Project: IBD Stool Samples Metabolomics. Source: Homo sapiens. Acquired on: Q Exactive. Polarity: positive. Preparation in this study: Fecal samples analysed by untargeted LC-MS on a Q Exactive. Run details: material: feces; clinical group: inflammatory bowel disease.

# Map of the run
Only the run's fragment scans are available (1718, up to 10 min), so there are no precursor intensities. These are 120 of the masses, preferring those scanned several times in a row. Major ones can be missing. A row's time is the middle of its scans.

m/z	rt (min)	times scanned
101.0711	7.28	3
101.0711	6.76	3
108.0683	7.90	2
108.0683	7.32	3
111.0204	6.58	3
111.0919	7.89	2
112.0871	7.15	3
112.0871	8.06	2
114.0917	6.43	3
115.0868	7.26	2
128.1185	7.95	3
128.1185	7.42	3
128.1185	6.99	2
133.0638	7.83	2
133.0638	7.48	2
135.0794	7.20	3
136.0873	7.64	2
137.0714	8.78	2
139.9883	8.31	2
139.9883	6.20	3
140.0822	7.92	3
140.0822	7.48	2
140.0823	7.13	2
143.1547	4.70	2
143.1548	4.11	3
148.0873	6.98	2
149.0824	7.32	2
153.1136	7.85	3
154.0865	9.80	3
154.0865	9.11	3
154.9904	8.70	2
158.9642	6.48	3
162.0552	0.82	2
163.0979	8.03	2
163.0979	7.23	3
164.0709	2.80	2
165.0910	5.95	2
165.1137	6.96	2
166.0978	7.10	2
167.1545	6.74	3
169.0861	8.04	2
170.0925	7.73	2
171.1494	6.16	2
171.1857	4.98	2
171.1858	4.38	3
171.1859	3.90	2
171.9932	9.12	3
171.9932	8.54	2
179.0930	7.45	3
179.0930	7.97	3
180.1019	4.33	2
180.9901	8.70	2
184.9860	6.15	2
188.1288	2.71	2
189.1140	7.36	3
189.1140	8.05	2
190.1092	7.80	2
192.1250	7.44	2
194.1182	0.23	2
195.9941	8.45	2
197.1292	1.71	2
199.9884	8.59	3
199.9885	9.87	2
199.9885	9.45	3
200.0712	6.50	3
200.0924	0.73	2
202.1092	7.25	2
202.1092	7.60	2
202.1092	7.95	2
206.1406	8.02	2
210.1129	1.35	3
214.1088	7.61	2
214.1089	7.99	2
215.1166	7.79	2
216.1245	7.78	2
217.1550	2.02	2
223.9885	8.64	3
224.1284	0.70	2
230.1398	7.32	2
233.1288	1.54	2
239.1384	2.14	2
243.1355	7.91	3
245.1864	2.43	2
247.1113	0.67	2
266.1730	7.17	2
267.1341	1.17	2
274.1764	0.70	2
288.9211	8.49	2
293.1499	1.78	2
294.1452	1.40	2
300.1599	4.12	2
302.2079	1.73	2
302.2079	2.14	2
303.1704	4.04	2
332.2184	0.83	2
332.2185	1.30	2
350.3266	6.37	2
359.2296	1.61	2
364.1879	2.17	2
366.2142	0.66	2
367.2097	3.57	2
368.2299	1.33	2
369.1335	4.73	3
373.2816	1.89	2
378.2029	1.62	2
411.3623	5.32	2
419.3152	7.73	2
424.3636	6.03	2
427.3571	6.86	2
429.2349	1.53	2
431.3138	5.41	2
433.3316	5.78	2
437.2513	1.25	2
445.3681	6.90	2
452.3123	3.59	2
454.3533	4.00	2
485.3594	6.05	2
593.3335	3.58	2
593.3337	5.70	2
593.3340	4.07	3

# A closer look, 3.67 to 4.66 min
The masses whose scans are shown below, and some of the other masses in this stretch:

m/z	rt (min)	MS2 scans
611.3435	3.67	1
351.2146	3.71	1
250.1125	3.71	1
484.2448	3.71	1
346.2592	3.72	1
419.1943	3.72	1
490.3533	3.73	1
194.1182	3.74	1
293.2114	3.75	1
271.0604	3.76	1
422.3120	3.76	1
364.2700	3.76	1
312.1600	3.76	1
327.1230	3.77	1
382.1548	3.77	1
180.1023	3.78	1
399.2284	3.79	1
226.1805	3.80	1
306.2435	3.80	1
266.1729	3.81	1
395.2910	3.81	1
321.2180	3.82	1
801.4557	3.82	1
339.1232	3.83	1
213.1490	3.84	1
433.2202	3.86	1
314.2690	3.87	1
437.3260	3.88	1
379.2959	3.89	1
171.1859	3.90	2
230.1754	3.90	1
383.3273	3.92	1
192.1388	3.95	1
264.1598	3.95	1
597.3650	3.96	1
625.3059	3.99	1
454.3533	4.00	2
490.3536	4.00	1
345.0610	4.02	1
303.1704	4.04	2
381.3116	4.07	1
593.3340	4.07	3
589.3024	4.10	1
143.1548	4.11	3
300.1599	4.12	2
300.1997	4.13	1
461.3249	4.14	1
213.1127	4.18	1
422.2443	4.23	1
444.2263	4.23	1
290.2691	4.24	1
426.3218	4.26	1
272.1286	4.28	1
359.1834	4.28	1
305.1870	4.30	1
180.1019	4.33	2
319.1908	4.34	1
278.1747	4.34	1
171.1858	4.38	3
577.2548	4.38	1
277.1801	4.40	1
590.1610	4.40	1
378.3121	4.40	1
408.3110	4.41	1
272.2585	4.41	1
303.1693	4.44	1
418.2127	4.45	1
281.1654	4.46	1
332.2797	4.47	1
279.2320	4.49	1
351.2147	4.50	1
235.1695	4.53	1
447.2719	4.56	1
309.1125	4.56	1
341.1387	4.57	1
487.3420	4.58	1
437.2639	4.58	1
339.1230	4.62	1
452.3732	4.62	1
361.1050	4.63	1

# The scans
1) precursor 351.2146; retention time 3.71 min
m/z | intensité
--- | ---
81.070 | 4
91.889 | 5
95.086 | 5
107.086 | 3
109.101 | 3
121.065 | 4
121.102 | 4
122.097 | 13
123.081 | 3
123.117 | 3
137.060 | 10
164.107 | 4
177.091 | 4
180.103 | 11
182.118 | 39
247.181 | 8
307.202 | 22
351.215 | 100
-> Ion formula C18H32NaO5+; adduct and structure open. Another ion of the same compound would help confirm this.

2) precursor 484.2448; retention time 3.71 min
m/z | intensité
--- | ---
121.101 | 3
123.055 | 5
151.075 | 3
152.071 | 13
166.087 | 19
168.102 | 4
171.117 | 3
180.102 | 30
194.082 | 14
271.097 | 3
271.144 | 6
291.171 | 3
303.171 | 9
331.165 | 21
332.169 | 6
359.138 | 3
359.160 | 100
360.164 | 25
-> Likely formula C26H33N3O6 ([M+H]+, ion C26H34N3O6+).
Assigned peaks:
  m/z 123.055 C6H7N2O+
  m/z 152.071 C8H10NO2+
  m/z 166.087 C9H12NO2+
  m/z 168.102 C9H14NO2+
  m/z 180.102 C10H14NO2+
  m/z 194.082 C10H12NO3+
  m/z 271.144 C16H19N2O2+
  m/z 303.171 C17H23N2O3+
  m/z 331.165 C18H23N2O4+
  m/z 359.160 C19H23N2O5+

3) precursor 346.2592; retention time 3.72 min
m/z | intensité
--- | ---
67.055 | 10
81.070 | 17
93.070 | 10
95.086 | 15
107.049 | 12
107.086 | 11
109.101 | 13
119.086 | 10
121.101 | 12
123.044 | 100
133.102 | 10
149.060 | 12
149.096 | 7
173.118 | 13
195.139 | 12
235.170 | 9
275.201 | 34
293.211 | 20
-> Tentatively the lipid FA 18:2;O3 (C18H32O5, [M+NH4]+).
Assigned peaks:
  m/z 67.055 C5H7+
  m/z 81.070 C6H9+
  m/z 93.070 C7H9+
  m/z 95.086 C7H11+
  m/z 107.049 C7H7O+
  m/z 107.086 C8H11+
  m/z 109.101 C8H13+
  m/z 119.086 C9H11+
  m/z 121.101 C9H13+
  m/z 123.044 C7H7O2+
  m/z 133.102 C10H13+
  m/z 149.060 C9H9O2+
  m/z 149.096 C10H13O+
  m/z 173.118 C9H17O3+
  m/z 235.170 C15H23O2+
  m/z 275.201 C18H27O2+
  m/z 293.211 C18H29O3+ (2 H2O + NH3 lost)

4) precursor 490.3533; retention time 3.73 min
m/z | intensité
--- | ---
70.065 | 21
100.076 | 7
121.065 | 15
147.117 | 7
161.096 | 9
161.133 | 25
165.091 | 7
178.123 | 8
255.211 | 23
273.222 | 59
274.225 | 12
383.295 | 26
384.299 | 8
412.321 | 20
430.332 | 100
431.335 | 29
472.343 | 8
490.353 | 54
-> Ion formula C29H48NO5+; adduct and structure open.
Assigned peaks:
  m/z 70.065 C4H8N+
  m/z 100.076 C5H10NO+
  m/z 121.065 C8H9O+
  m/z 147.117 C11H15+
  m/z 161.096 C11H13O+
  m/z 161.133 C12H17+
  m/z 165.091 C10H13O2+
  m/z 178.123 C11H16NO+
  m/z 255.211 C19H27+
  m/z 273.222 C19H29O+
  m/z 383.295 C26H39O2+
  m/z 412.321 C27H42NO2+ (C2H6O3 lost)
  m/z 430.332 C27H44NO3+ (C2H4O2 lost)
  m/z 472.343 C29H46NO4+ (H2O lost)
  m/z 490.353 C29H48NO5+ precursor

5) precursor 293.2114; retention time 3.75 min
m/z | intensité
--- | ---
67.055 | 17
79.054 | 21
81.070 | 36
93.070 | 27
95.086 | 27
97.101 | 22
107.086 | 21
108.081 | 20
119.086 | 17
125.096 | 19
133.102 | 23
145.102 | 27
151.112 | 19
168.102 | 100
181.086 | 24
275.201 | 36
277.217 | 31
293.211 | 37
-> Appears at about the same time as scan 3, and together they fit one molecule, C18H32O5, as [M+NH4]+ there and [M+H-2H2O]+ here. The ion is then C18H29O3+.
Assigned peaks:
  m/z 67.055 C5H7+
  m/z 79.054 C6H7+
  m/z 81.070 C6H9+
  m/z 93.070 C7H9+
  m/z 95.086 C7H11+
  m/z 97.101 C7H13+
  m/z 107.086 C8H11+
  m/z 119.086 C9H11+
  m/z 125.096 C8H13O+
  m/z 133.102 C10H13+
  m/z 145.102 C11H13+
  m/z 151.112 C10H15O+
  m/z 181.086 C10H13O3+
  m/z 275.201 C18H27O2+ (H2O lost)
  m/z 293.211 C18H29O3+ precursor

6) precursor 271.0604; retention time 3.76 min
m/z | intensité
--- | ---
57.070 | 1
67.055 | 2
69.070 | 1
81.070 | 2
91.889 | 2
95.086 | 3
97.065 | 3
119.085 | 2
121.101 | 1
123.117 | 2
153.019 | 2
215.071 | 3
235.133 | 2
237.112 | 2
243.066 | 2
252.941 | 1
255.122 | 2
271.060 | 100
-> Tentative composition C15H11O5+.

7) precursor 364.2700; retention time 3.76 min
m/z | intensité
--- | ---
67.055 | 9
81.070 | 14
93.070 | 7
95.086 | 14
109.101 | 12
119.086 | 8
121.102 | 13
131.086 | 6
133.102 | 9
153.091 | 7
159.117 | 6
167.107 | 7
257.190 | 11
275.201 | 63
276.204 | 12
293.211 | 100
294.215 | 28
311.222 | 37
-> Likely formula C18H34O6 ([M+NH4]+, ion C18H38NO6+).
Assigned peaks:
  m/z 67.055 C5H7+
  m/z 81.070 C6H9+
  m/z 93.070 C7H9+
  m/z 95.086 C7H11+
  m/z 109.101 C8H13+
  m/z 119.086 C9H11+
  m/z 121.102 C9H13+
  m/z 131.086 C10H11+
  m/z 133.102 C10H13+
  m/z 153.091 C9H13O2+
  m/z 159.117 C12H15+
  m/z 167.107 C10H15O2+
  m/z 275.201 C18H27O2+
  m/z 293.211 C18H29O3+
  m/z 311.222 C18H31O4+ (2 H2O + NH3 lost)
Possible structures for C18H34O6 [M+NH4]+ (probability):
  Phloionic acid, O=C(O)CCCCCCCC(O)C(O)CCCCCCCC(=O)O, p=46%
  something else, p=54%

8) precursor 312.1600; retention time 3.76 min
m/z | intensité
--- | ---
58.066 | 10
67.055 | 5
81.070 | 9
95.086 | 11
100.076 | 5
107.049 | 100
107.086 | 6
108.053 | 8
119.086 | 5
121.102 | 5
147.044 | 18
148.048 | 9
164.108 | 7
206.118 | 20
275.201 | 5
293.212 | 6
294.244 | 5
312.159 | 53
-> Ion formula C19H22NO3+; adduct and structure open.
Assigned peaks:
  m/z 58.066 C3H8N+
  m/z 67.055 C5H7+
  m/z 81.070 C6H9+
  m/z 95.086 C7H11+
  m/z 100.076 C5H10NO+
  m/z 107.049 C7H7O+
  m/z 107.086 C8H11+
  m/z 119.086 C9H11+
  m/z 121.102 C9H13+
  m/z 147.044 C9H7O2+
  m/z 164.108 C10H14NO+
  m/z 206.118 C12H16NO2+
  m/z 312.159 C19H22NO3+ precursor

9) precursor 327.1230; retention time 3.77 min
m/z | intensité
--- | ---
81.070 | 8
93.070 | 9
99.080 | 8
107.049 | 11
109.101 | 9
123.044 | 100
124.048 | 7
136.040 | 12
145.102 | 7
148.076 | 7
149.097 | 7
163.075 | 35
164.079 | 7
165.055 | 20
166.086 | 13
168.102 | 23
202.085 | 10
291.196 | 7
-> Tentative composition C19H19O5+.
Assigned peaks:
  m/z 81.070 C6H9+
  m/z 93.070 C7H9+
  m/z 99.080 C6H11O+
  m/z 107.049 C7H7O+
  m/z 109.101 C8H13+
  m/z 123.044 C7H7O2+
  m/z 145.102 C11H13+
  m/z 149.097 C10H13O+
  m/z 163.075 C10H11O2+
  m/z 165.055 C9H9O3+

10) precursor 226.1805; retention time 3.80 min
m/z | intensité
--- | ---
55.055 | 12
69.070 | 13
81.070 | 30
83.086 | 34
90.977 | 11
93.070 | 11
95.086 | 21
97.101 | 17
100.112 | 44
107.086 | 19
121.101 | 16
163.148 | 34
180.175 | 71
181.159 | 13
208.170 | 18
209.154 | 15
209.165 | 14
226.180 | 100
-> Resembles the [M+H-H2O]+ spectrum of FA 13:1;O2 (m/z 227.1642); the precursor differs by +HN -O. That gives C13H24NO2+. The formula is firmer than the structure.
Assigned peaks:
  m/z 55.055 C4H7+
  m/z 69.070 C5H9+
  m/z 81.070 C6H9+
  m/z 83.086 C6H11+
  m/z 93.070 C7H9+
  m/z 95.086 C7H11+
  m/z 97.101 C7H13+
  m/z 107.086 C8H11+
  m/z 121.101 C9H13+
  m/z 163.148 C12H19+ (CH5NO2 lost)
  m/z 180.175 C12H22N+ (CH2O2 lost)
  m/z 181.159 C12H21O+ (CH3NO lost)
  m/z 226.180 C13H24NO2+ precursor

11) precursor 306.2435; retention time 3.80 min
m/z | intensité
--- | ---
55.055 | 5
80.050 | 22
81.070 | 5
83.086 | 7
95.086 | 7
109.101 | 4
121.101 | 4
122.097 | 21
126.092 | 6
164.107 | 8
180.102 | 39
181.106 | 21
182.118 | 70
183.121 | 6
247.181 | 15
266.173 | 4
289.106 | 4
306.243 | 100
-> Ion formula C19H32NO2+; adduct and structure open.
Assigned peaks:
  m/z 55.055 C4H7+
  m/z 80.050 C5H6N+
  m/z 81.070 C6H9+
  m/z 83.086 C6H11+
  m/z 95.086 C7H11+
  m/z 109.101 C8H13+
  m/z 121.101 C9H13+
  m/z 122.097 C8H12N+
  m/z 126.092 C7H12NO+
  m/z 164.107 C10H14NO+
  m/z 180.102 C10H14NO2+
  m/z 182.118 C10H16NO2+
  m/z 306.243 C19H32NO2+ precursor

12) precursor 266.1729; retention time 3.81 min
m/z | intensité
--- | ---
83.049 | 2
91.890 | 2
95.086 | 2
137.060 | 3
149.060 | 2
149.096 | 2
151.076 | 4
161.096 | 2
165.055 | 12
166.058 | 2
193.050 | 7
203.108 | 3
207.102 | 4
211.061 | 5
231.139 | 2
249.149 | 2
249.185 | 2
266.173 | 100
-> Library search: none. No formula scored well. Fragments with one fitting formula: 95.086 C7H11+, 83.049 C5H7O+.

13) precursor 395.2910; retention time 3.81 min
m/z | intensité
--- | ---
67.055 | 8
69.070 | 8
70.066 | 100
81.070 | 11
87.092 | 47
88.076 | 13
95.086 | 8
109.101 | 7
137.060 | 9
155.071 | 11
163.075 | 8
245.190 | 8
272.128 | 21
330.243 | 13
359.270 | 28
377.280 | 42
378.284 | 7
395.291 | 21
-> Likely formula C22H38N2O4 ([M+H]+, ion C22H39N2O4+).
Assigned peaks:
  m/z 67.055 C5H7+
  m/z 69.070 C5H9+
  m/z 70.066 C4H8N+
  m/z 81.070 C6H9+
  m/z 87.092 C4H11N2+
  m/z 88.076 C4H10NO+
  m/z 95.086 C7H11+
  m/z 109.101 C8H13+
  m/z 137.060 C8H9O2+
  m/z 155.071 C8H11O3+
  m/z 163.075 C10H11O2+
  m/z 245.190 C17H25O+
  m/z 330.243 C21H32NO2+
  m/z 359.270 C22H35N2O2+ (2 H2O lost)
  m/z 377.280 C22H37N2O3+ (H2O lost)
  m/z 395.291 C22H39N2O4+ precursor

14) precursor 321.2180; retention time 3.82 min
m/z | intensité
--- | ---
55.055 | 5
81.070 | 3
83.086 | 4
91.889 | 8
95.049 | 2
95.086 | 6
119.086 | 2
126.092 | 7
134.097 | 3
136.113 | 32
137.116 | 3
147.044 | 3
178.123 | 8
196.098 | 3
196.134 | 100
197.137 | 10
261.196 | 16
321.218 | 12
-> Tentative composition C18H29N2O3+.
Assigned peaks:
  m/z 55.055 C4H7+
  m/z 83.086 C6H11+
  m/z 95.086 C7H11+
  m/z 126.092 C7H12NO+
  m/z 136.113 C9H14N+
  m/z 178.123 C11H16NO+
  m/z 196.134 C11H18NO2+
  m/z 261.196 C16H25N2O+ (C2H4O2 lost)
  m/z 321.218 C18H29N2O3+ precursor

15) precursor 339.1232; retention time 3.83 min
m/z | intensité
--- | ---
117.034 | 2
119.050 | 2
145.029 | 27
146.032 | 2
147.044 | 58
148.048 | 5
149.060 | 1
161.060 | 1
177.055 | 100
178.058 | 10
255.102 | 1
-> Formula C20H18O5, ion [M+H]+. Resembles Demethoxycurcumin (COc1cc(C=CC(=O)CC(=O)C=Cc2ccc(O)cc2)ccc1O) but not peak for peak; possibly an isomer.
Assigned peaks:
  m/z 117.034 C8H5O+
  m/z 119.050 C8H7O+
  m/z 145.029 C9H5O2+
  m/z 147.044 C9H7O2+
  m/z 149.060 C9H9O2+
  m/z 161.060 C10H9O2+
  m/z 177.055 C10H9O3+
  m/z 255.102 C16H15O3+ (C4H4O2 lost)

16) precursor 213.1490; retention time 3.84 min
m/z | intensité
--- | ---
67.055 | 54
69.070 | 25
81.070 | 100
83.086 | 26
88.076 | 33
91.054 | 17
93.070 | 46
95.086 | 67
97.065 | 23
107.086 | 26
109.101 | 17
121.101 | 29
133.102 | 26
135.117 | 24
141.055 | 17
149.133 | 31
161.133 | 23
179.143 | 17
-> Ion formula C12H21O3+; adduct and structure open.
Assigned peaks:
  m/z 67.055 C5H7+
  m/z 69.070 C5H9+
  m/z 81.070 C6H9+
  m/z 83.086 C6H11+
  m/z 91.054 C7H7+
  m/z 93.070 C7H9+
  m/z 95.086 C7H11+
  m/z 97.065 C6H9O+
  m/z 107.086 C8H11+
  m/z 109.101 C8H13+
  m/z 121.101 C9H13+ (C3H8O3 lost)
  m/z 133.102 C10H13+
  m/z 135.117 C10H15+ (C2H6O3 lost)
  m/z 141.055 C7H9O3+ (C5H12 lost)
  m/z 149.133 C11H17+ (CH2O2 + H2O lost)
Possible structures for C12H22O4 [M+H-H2O]+ (probability):
  Dodecanedioic acid, O=C(O)CCCCCCCCCCC(=O)O, p=13%
  something else, p=87%

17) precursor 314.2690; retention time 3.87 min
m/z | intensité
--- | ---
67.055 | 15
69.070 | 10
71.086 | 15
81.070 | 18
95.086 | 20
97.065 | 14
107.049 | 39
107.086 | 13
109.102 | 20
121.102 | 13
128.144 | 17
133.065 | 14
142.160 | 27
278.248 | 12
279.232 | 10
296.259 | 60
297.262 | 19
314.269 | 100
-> Ion formula C18H36NO3+; adduct and structure open.
Assigned peaks:
  m/z 67.055 C5H7+
  m/z 69.070 C5H9+
  m/z 71.086 C5H11+
  m/z 81.070 C6H9+
  m/z 95.086 C7H11+
  m/z 97.065 C6H9O+
  m/z 107.049 C7H7O+
  m/z 107.086 C8H11+
  m/z 109.102 C8H13+
  m/z 121.102 C9H13+
  m/z 128.144 C8H18N+
  m/z 133.065 C9H9O+
  m/z 142.160 C9H20N+
  m/z 278.248 C18H32NO+ (2 H2O lost)
  m/z 279.232 C18H31O2+ (H2O + NH3 lost)
  m/z 296.259 C18H34NO2+ (H2O lost)
  m/z 314.269 C18H36NO3+ precursor

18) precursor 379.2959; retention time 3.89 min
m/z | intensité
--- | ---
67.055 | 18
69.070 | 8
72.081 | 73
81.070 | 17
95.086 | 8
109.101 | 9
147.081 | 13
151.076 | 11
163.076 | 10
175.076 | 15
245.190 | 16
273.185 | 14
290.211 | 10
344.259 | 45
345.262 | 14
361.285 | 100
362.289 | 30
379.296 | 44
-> Likely formula C22H38N2O3 ([M+H]+, ion C22H39N2O3+).
Assigned peaks:
  m/z 67.055 C5H7+
  m/z 69.070 C5H9+
  m/z 72.081 C4H10N+
  m/z 81.070 C6H9+
  m/z 95.086 C7H11+
  m/z 109.101 C8H13+
  m/z 147.081 C10H11O+
  m/z 151.076 C9H11O2+
  m/z 163.076 C10H11O2+
  m/z 175.076 C11H11O2+
  m/z 245.190 C17H25O+
  m/z 290.211 C18H28NO2+ (C4H11NO lost)
  m/z 344.259 C22H34NO2+ (H2O + NH3 lost)
  m/z 361.285 C22H37N2O2+ (H2O lost)
  m/z 379.296 C22H39N2O3+ precursor

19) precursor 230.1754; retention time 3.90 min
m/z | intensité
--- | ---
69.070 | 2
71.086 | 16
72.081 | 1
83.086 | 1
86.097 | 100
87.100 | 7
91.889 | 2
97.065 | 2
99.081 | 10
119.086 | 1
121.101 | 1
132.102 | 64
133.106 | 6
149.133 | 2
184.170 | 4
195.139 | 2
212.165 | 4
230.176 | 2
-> Likely formula C12H23NO3 ([M+H]+, ion C12H24NO3+).
Assigned peaks:
  m/z 71.086 C5H11+
  m/z 86.097 C5H12N+
  m/z 99.081 C6H11O+
  m/z 132.102 C6H14NO2+ (C6H10O lost)
  m/z 184.170 C11H22NO+ (CH2O2 lost)
  m/z 230.176 C12H24NO3+ precursor

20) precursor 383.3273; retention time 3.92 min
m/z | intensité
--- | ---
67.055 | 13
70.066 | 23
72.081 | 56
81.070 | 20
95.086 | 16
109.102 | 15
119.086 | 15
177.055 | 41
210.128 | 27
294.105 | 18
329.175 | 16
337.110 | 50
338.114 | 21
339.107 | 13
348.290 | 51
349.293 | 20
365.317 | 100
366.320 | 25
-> Likely formula C22H42N2O3 ([M+H]+, ion C22H43N2O3+).
Assigned peaks:
  m/z 67.055 C5H7+
  m/z 70.066 C4H8N+
  m/z 72.081 C4H10N+
  m/z 81.070 C6H9+
  m/z 95.086 C7H11+
  m/z 109.102 C8H13+
  m/z 119.086 C9H11+
  m/z 348.290 C22H38NO2+ (H2O + NH3 lost)
  m/z 365.317 C22H41N2O2+ (H2O lost)

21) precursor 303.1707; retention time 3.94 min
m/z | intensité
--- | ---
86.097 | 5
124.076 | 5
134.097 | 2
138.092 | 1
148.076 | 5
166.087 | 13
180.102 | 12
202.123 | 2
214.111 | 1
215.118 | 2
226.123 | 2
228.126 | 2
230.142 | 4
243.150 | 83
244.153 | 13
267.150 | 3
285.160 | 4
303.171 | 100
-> Ion formula C17H23N2O3+; adduct and structure open.
Assigned peaks:
  m/z 86.097 C5H12N+
  m/z 124.076 C7H10NO+
  m/z 148.076 C9H10NO+
  m/z 166.087 C9H12NO2+
  m/z 180.102 C10H14NO2+
  m/z 243.150 C15H19N2O+ (C2H4O2 lost)
  m/z 285.160 C17H21N2O2+ (H2O lost)
  m/z 303.171 C17H23N2O3+ precursor

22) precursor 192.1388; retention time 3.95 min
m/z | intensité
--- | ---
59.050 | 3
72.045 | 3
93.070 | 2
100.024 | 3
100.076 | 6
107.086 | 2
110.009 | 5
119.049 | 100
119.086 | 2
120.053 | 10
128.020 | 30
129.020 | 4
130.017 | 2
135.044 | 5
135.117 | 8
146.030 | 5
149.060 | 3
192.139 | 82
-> Ion formula C12H18NO+; adduct and structure open.
Assigned peaks:
  m/z 100.076 C5H10NO+ (C7H8 lost)
  m/z 119.049 C8H7O+ (C4H11N lost)
  m/z 135.117 C10H15+ (C2H3NO lost)
  m/z 192.139 C12H18NO+ precursor

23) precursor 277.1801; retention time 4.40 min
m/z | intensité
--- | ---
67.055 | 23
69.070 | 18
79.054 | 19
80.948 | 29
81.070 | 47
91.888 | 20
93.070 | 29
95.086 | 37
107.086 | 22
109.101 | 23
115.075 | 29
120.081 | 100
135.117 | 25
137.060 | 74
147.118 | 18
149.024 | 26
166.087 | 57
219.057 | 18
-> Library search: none. No formula scored well. Fragments with one fitting formula: 147.118 C11H15+, 137.060 C8H9O2+, 135.117 C10H15+, 115.075 C6H11O2+, 109.101 C8H13+, 107.086 C8H11+, 95.086 C7H11+, 93.070 C7H9+, 81.070 C6H9+, 79.054 C6H7+, 69.070 C5H9+, 67.055 C5H7+.

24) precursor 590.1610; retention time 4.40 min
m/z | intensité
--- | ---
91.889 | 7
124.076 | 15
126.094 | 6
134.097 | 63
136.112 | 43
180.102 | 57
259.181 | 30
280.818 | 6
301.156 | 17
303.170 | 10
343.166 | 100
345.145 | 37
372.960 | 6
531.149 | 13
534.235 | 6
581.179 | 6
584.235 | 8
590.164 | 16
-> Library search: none. No formula scored well. Fragments with one fitting formula: 136.112 C9H14N+, 134.097 C9H12N+, 124.076 C7H10NO+.

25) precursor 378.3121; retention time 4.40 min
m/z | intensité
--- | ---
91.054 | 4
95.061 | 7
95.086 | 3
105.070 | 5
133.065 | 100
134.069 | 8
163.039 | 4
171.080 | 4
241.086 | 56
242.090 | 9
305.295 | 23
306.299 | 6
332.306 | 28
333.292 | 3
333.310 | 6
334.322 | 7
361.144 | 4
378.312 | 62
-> Likely formula C22H39N3O2 ([M+H]+, ion C22H40N3O2+).
Assigned peaks:
  m/z 91.054 C7H7+
  m/z 95.061 C5H7N2+
  m/z 105.070 C8H9+
  m/z 133.065 C9H9O+
  m/z 305.295 C20H37N2+ (C2H3NO2 lost)
  m/z 332.306 C21H38N3+ (CH2O2 lost)
  m/z 334.322 C21H40N3+ (CO2 lost)
  m/z 378.312 C22H40N3O2+ precursor

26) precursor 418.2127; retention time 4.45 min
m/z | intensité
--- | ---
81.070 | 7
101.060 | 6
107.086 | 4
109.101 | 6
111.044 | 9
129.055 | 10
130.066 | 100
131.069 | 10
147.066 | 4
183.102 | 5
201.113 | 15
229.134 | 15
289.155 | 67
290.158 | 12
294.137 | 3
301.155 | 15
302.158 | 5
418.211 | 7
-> Likely formula C25H27N3O3 ([M+H]+, ion C25H28N3O3+).
Assigned peaks:
  m/z 81.070 C6H9+
  m/z 101.060 C5H9O2+
  m/z 107.086 C8H11+
  m/z 109.101 C8H13+
  m/z 111.044 C6H7O2+
  m/z 129.055 C6H9O3+
  m/z 130.066 C9H8N+
  m/z 183.102 C10H15O3+
  m/z 229.134 C14H17N2O+
  m/z 289.155 C16H21N2O3+
  m/z 301.155 C17H21N2O3+
  m/z 418.211 C25H28N3O3+ precursor

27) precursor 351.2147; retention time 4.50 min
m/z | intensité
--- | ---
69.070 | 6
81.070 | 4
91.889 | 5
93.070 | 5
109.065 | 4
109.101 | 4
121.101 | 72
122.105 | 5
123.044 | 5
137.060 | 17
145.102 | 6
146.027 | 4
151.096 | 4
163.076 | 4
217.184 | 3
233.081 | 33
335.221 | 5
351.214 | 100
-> Tentatively the lipid FA 18:2;O3 (C18H32O5, [M+Na]+). Another ion of the same compound would help confirm this.
Assigned peaks:
  m/z 69.070 C5H9+
  m/z 81.070 C6H9+
  m/z 93.070 C7H9+
  m/z 109.065 C7H9O+
  m/z 109.101 C8H13+
  m/z 121.101 C9H13+
  m/z 123.044 C7H7O2+
  m/z 137.060 C8H9O2+
  m/z 145.102 C11H13+
  m/z 151.096 C6H15O4+
  m/z 163.076 C10H11O2+
  m/z 351.214 C18H32NaO5+ precursor

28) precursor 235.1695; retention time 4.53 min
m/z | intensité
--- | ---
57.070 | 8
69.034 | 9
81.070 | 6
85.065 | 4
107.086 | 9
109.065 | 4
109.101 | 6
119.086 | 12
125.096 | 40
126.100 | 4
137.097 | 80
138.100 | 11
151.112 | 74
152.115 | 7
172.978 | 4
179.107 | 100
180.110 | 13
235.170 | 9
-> Likely formula C15H22O2 ([M+H]+, ion C15H23O2+).
Assigned peaks:
  m/z 57.070 C4H9+
  m/z 69.034 C4H5O+
  m/z 81.070 C6H9+
  m/z 85.065 C5H9O+
  m/z 107.086 C8H11+
  m/z 109.065 C7H9O+
  m/z 109.101 C8H13+
  m/z 119.086 C9H11+
  m/z 125.096 C8H13O+
  m/z 137.097 C9H13O+ (C6H10O lost)
  m/z 151.112 C10H15O+ (C5H8O lost)
  m/z 179.107 C11H15O2+ (C4H8 lost)
  m/z 235.170 C15H23O2+ precursor
Possible structures for C15H22O2 [M+H]+ (probability):
  CC(C)=CC(=O)CC(C)C1CCC(C)=CC1=O, p=25%
  3,7,11-trimethyl-9-oxododeca-2,7,10-trienal, CC(C)=CC(=O)C=C(C)CCCC(C)=CC=O, p=4%
  CC(C)=CC(=O)CC1(C)C2CCC1(C)C(=O)C2, p=3%
  something else, p=68%

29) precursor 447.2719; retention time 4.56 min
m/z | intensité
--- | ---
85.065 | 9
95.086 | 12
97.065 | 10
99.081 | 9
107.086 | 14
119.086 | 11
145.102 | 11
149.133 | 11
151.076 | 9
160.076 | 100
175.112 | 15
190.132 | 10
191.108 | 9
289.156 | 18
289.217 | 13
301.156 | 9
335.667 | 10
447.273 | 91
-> Tentative composition C24H40NaO6+. A better scan would help confirm this.

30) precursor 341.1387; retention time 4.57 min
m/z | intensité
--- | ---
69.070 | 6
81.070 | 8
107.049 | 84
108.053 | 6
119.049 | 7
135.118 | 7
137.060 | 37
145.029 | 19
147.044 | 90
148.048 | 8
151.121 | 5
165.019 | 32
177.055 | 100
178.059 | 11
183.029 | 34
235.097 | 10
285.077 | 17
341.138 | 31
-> Tentatively COc1cc(C=CC(=O)CC(=O)CCc2ccc(O)cc2)ccc1O (C20H20O5, [M+H]+).
Assigned peaks:
  m/z 69.070 C5H9+
  m/z 81.070 C6H9+
  m/z 107.049 C7H7O+
  m/z 119.049 C8H7O+
  m/z 135.118 C10H15+
  m/z 137.060 C8H9O2+
  m/z 145.029 C9H5O2+
  m/z 147.044 C9H7O2+
  m/z 165.019 C8H5O4+
  m/z 177.055 C10H9O3+
  m/z 183.029 C8H7O5+
  m/z 235.097 C13H15O4+
  m/z 285.077 C16H13O5+ (C4H8 lost)
  m/z 341.138 C20H21O5+ precursor
Possible structures for C20H20O5 [M+H]+ (probability):
  COc1cc(C=CC(=O)CC(=O)CCc2ccc(O)cc2)ccc1O, p=51%
  something else, p=49%

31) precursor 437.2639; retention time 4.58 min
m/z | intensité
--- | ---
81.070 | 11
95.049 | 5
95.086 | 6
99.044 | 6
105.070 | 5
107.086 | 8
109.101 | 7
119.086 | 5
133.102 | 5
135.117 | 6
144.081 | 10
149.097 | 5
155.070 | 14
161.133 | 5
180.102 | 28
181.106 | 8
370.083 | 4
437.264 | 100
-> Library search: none. No formula scored well. Fragments with one fitting formula: 161.133 C12H17+, 155.070 C8H11O3+, 149.097 C10H13O+, 144.081 C10H10N+, 135.117 C10H15+, 133.102 C10H13+, 119.086 C9H11+, 109.101 C8H13+, 107.086 C8H11+, 105.070 C8H9+, 99.044 C5H7O2+, 95.086 C7H11+, 95.049 C6H7O+, 81.070 C6H9+.

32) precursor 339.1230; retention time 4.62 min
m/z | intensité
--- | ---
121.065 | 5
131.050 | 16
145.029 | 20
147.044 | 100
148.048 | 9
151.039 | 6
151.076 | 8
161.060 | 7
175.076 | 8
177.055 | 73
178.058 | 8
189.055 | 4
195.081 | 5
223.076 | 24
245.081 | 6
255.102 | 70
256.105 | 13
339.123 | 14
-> Level 2: Demethoxycurcumin | C20H18O5 | [M+H]+ | COc1cc(C=CC(=O)CC(=O)C=Cc2ccc(O)cc2)ccc1O.
Assigned peaks:
  m/z 121.065 C8H9O+ (*C=Cc1ccc(O)cc1)
  m/z 131.050 C9H7O+
  m/z 145.029 C9H5O2+
  m/z 147.044 C9H7O2+ coumaroyl acylium
  m/z 151.039 C8H7O3+
  m/z 151.076 C9H11O2+
  m/z 161.060 C10H9O2+ (*CC(=O)C=Cc1ccc(O)cc1)
  m/z 175.076 C11H11O2+
  m/z 177.055 C10H9O3+ feruloyl acylium
  m/z 189.055 C11H9O3+
  m/z 195.081 C14H11O+
  m/z 223.076 C15H11O2+
  m/z 245.081 C14H13O4+ (*C=CC(=O)CC(=O)C=Cc1ccc(O)c(OC)c1)
  m/z 255.102 C16H15O3+ (C4H4O2 lost)
  m/z 339.123 C20H19O5+ precursor

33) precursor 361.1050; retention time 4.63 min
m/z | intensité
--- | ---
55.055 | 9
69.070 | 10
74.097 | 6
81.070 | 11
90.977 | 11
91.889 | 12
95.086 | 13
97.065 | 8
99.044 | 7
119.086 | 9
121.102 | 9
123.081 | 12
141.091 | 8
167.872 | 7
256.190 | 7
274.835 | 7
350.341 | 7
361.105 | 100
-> Appears at about the same time as scan 32, and the two masses fit one molecule, C20H18O5, as [M+H]+ there and [M+Na]+ here. The ion is then C20H18NaO5+.
Assigned peaks:
  m/z 55.055 C4H7+
  m/z 69.070 C5H9+
  m/z 81.070 C6H9+
  m/z 95.086 C7H11+
  m/z 97.065 C6H9O+
  m/z 99.044 C5H7O2+
  m/z 119.086 C9H11+
  m/z 121.102 C9H13+
  m/z 123.081 C8H11O+
  m/z 141.091 C8H13O2+
  m/z 361.105 C20H18NaO5+ precursor
Possible structures for C20H18O5 [M+Na]+ (probability):
  COc1ccccc1C=C1Oc2cc(OC(=O)C(C)C)ccc2C1=O, p=7%
  2-(6-ethyl-2-oxo-4-phenylchromen-7-yl)oxypropanoic acid, CCc1cc2c(-c3ccccc3)cc(=O)oc2cc1OC(C)C(=O)O, p=3%
  ethyl 2-(2-oxo-3-phenylchromen-7-yl)oxypropanoate, CCOC(=O)C(C)Oc1ccc2cc(-c3ccccc3)c(=O)oc2c1, p=3%
  something else, p=87%

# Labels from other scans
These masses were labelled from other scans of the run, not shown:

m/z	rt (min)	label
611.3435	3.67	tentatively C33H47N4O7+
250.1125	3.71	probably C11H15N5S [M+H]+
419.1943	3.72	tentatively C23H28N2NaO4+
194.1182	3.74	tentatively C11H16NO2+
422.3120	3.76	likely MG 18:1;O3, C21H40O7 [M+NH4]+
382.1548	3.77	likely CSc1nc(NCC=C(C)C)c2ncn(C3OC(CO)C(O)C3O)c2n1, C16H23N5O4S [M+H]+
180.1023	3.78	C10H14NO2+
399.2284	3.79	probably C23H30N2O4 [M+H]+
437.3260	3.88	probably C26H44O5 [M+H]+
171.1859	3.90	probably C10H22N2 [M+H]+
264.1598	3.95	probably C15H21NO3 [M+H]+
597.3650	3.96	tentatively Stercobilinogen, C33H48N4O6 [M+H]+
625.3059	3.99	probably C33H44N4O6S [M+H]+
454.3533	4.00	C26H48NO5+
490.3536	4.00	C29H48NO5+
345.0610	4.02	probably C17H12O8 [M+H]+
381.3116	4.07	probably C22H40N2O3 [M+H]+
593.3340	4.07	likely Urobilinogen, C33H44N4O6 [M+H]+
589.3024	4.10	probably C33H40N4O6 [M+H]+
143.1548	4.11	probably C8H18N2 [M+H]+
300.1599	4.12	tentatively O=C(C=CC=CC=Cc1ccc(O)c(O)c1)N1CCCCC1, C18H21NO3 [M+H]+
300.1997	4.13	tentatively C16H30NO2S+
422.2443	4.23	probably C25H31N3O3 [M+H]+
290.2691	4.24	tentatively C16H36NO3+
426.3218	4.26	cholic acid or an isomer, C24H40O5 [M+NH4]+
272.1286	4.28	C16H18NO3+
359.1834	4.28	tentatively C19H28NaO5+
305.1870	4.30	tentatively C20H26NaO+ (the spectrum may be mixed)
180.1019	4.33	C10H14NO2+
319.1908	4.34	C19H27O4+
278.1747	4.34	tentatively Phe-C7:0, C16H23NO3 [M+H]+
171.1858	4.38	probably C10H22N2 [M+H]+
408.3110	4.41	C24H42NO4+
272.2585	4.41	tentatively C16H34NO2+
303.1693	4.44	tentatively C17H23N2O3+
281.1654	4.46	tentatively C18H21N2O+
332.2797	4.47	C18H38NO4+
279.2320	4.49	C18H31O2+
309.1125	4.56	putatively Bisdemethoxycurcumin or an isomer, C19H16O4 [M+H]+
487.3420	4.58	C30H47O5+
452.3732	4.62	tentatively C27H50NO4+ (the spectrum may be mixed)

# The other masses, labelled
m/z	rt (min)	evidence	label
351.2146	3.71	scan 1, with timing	probably [M+Na]+ of the molecule that gives 346.2592 (tentatively FA 18:2;O3)
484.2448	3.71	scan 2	probably C26H33N3O6 [M+H]+
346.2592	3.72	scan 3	tentatively FA 18:2;O3, C18H32O5 [M+NH4]+
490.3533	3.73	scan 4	C29H48NO5+
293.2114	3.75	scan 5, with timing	probably [M+H-2H2O]+ of the molecule that gives 346.2592 (tentatively FA 18:2;O3)
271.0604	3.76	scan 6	tentatively C15H11O5+
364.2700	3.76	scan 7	probably C18H34O6 [M+NH4]+
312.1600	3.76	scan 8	C19H22NO3+
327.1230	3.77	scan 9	tentatively C19H19O5+
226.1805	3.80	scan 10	C13H24NO2+
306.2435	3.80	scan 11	C19H32NO2+
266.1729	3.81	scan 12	unknown
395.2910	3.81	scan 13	probably C22H38N2O4 [M+H]+
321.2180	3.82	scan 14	tentatively C18H29N2O3+
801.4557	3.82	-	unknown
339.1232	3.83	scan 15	tentatively Demethoxycurcumin or an isomer, C20H18O5 [M+H]+
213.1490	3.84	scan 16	C12H21O3+
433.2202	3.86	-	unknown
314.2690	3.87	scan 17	C18H36NO3+
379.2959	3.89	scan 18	probably C22H38N2O3 [M+H]+
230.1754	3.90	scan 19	probably C12H23NO3 [M+H]+
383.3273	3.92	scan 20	probably C22H42N2O3 [M+H]+
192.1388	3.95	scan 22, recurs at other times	C12H18NO+ (perhaps background, or a peak's tail)
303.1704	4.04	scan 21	C17H23N2O3+
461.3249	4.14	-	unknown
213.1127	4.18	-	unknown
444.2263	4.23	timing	probably [M+Na]+ of the molecule that gives 422.2443 (C25H31N3O3)
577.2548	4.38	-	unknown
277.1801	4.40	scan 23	unknown
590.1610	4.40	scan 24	unknown
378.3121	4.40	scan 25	probably C22H39N3O2 [M+H]+
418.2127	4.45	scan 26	probably C25H27N3O3 [M+H]+
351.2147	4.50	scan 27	tentatively FA 18:2;O3, C18H32O5 [M+Na]+
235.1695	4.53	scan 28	probably C15H22O2 [M+H]+
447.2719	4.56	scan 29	tentatively C24H40NaO6+
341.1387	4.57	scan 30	tentatively COc1cc(C=CC(=O)CC(=O)CCc2ccc(O)cc2)ccc1O, C20H20O5 [M+H]+
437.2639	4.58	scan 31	unknown
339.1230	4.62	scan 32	putatively Demethoxycurcumin, C20H18O5 [M+H]+
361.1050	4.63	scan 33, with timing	probably [M+Na]+ of the molecule that gives 339.1230 (putatively Demethoxycurcumin)

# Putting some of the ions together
- At 3.72 min, 3 masses probably come from one molecule, tentatively FA 18:2;O3 (C18H32O5): 346.2592 [M+NH4]+, 351.2146 [M+Na]+ and 293.2114 [M+H-2H2O]+.
- At 4.23 min, 2 masses probably come from one molecule, C25H31N3O3: 422.2443 [M+H]+ and 444.2263 [M+Na]+.
- At 4.62 min, 2 masses probably come from one molecule, putatively Demethoxycurcumin (C20H18O5): 339.1230 [M+H]+ and 361.1050 [M+Na]+.